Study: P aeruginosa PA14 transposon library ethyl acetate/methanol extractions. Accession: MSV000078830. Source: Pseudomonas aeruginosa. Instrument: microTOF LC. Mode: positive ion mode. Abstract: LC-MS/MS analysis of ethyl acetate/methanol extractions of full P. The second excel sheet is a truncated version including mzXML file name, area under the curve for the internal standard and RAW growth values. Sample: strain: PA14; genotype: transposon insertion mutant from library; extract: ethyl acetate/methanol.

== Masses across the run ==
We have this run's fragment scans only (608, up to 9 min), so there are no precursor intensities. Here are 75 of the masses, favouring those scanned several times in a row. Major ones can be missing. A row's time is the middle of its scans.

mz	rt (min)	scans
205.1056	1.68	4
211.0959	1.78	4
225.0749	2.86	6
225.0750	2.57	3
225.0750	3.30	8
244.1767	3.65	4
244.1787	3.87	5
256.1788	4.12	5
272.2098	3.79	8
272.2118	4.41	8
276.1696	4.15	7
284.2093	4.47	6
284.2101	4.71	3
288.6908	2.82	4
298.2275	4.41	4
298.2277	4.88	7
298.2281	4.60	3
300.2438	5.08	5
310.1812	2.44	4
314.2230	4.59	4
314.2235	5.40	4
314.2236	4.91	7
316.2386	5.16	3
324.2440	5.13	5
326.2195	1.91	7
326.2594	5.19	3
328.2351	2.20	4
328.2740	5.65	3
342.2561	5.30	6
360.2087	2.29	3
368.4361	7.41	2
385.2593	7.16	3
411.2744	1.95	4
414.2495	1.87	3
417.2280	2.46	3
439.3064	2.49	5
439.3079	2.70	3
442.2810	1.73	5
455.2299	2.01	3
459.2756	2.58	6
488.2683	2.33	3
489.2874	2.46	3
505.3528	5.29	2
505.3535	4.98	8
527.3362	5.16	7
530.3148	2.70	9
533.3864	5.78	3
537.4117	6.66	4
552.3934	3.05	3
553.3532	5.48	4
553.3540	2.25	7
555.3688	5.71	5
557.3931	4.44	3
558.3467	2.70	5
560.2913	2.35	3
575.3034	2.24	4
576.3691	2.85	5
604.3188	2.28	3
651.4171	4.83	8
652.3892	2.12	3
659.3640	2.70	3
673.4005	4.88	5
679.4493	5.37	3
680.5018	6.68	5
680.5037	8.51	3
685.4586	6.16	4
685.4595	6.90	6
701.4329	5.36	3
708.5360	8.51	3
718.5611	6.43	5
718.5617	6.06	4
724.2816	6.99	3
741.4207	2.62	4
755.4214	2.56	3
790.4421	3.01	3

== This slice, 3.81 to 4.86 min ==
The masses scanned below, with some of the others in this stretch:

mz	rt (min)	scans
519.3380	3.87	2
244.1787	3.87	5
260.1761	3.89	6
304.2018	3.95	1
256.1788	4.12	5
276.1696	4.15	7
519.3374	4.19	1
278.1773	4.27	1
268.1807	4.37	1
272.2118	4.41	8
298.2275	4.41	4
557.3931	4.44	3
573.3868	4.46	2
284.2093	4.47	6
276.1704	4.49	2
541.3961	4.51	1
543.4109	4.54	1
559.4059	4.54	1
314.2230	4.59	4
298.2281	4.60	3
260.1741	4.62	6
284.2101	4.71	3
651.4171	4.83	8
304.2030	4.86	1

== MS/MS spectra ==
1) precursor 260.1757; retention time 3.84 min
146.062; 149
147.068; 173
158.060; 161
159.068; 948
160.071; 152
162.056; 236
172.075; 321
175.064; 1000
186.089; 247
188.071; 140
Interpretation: Ion formula probably C15H22N3O+. This spectrum alone may not be enough to confirm it. Confidence 0.58.
Chance of each structure for C15H21N3O [M+H]+:
- NC(=O)CCCCCCCc1nc2ccccc2[nH]1 (in silico) 0.10
- other 0.90
Peaks:
- 186.089 C12H12NO+ (loss of C3H10N2)
- 172.075 C11H10NO+ (loss of C4H12N2)
- 158.060 C10H8NO+

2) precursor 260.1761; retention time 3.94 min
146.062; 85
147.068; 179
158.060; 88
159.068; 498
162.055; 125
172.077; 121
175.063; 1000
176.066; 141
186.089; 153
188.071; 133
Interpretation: Ion formula probably C15H22N3O+. This spectrum alone may not be enough to confirm it.

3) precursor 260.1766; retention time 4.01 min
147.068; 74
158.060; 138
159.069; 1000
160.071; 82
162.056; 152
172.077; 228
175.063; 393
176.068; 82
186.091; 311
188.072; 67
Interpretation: Ion formula probably C15H22N3O+. This spectrum alone may not be enough to confirm it. Confidence 0.69.
Chance of each structure for C15H21N3O [M+H]+:
- NC(=O)CCCCCCCc1nc2ccccc2[nH]1 (in silico) 0.11
- other 0.89
Peaks:
- 186.091 C12H12NO+ (loss of C3H10N2)
- 172.077 C11H10NO+ (loss of C4H12N2)
- 158.060 C10H8NO+

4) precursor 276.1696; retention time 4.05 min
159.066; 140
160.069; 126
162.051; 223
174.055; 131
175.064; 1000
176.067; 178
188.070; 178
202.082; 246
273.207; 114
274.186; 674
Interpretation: Ion formula probably C15H22N3O2+. This spectrum alone may not be enough to confirm it.

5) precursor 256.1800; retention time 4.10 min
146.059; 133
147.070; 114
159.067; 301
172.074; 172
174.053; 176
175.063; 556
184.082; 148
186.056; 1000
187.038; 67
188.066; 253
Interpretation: Probably not a sample metabolite as such: calcium adduct ion, CaC12H28N2O+. A better scan would help confirm this. Confidence 0.63.

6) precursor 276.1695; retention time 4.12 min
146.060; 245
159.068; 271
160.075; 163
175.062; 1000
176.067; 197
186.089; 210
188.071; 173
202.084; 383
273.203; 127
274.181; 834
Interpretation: Ion formula probably C15H22N3O2+. This spectrum alone may not be enough to confirm it. Confidence 0.63.
Chance of each structure for C15H21N3O2 [M+H]+:
- 3-(4-aminobutyl)-6-benzylpiperazine-2,5-dione, NCCCCC1NC(=O)C(Cc2ccccc2)NC1=O 0.14
- other 0.86
Peaks:
- 188.071 C11H10NO2+ (loss of C4H12N2)
- 160.075 C10H10NO+
- 146.060 C9H8NO+

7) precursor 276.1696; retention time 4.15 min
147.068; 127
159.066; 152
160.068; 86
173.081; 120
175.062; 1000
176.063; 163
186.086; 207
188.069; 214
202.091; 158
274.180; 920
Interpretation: Ion formula probably C15H22N3O2+. This spectrum alone may not be enough to confirm it.

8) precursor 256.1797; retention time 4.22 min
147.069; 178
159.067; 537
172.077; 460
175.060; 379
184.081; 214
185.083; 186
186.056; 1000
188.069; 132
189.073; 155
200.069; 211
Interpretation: Probably not a sample metabolite as such: calcium adduct ion, CaC12H28N2O+. A better scan would help confirm this. Confidence 0.59.

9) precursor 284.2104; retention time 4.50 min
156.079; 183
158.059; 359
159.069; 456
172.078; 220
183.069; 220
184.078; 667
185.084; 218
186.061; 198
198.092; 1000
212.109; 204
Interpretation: Probably not a sample metabolite as such: calcium adduct ion, CaC14H32N2O+. A better scan would help confirm this. Confidence 0.64.

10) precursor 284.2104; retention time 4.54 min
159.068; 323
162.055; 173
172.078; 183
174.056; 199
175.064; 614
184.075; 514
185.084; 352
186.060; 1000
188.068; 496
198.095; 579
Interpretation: Probably not a sample metabolite as such: calcium adduct ion, CaC14H32N2O+. A better scan would help confirm this. Confidence 0.77.

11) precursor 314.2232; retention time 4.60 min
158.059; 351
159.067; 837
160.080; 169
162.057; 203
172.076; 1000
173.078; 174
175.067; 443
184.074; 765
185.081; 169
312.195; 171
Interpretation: Probably not a sample metabolite as such: calcium adduct ion, CaC17H33NNa+. Confidence 0.66.

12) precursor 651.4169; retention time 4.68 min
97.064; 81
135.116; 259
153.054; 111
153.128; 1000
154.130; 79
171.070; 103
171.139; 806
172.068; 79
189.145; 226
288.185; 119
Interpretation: Ion formula probably C36H59O10+. A better scan would help confirm this. Confidence 0.75.
Peaks:
- 171.139 C10H19O2+
- 153.128 C10H17O+
- 153.054 C8H9O3+
- 135.116 C10H15+
- 97.064 C6H9O+

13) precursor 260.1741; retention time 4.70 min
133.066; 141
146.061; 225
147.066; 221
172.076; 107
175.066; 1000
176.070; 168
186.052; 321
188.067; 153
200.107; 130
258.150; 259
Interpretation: Probably not a sample metabolite as such: calcium adduct ion, CaC11H28N2O2+. Confidence 0.64.

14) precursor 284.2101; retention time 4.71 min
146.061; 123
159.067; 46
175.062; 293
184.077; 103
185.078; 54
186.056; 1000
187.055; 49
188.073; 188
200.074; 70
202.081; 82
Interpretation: Probably not a sample metabolite as such: calcium adduct ion, CaC14H32N2O+. A better scan would help confirm this. Confidence 0.81.

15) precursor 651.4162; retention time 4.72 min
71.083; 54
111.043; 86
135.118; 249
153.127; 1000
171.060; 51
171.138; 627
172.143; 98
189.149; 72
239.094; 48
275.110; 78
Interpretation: Ion formula probably C36H59O10+. A better scan would help confirm this. Confidence 0.65.
Peaks:
- 239.094 C12H15O5+
- 189.149 C10H21O3+
- 171.138 C10H19O2+
- 153.127 C10H17O+
- 135.118 C10H15+
- 111.043 C6H7O2+

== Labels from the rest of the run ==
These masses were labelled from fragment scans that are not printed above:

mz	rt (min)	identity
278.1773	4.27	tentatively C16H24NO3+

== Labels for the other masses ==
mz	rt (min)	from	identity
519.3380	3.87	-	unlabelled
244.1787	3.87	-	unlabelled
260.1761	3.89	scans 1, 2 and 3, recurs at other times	tentatively C15H22N3O+ (perhaps background, or a peak's tail)
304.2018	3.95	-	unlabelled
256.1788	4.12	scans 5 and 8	probably a calcium adduct ion
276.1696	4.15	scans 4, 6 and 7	tentatively C15H22N3O2+
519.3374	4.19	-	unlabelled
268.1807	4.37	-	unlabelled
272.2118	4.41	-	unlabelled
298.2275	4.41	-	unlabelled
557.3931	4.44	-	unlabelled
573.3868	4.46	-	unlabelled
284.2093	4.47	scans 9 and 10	probably a calcium adduct ion
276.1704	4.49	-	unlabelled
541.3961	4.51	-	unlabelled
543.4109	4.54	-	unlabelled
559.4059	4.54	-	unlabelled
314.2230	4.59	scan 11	probably a calcium adduct ion
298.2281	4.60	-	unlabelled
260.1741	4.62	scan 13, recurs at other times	probably a calcium adduct ion (perhaps background, or a peak's tail)
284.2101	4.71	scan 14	probably a calcium adduct ion
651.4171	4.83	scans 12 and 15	tentatively C36H59O10+
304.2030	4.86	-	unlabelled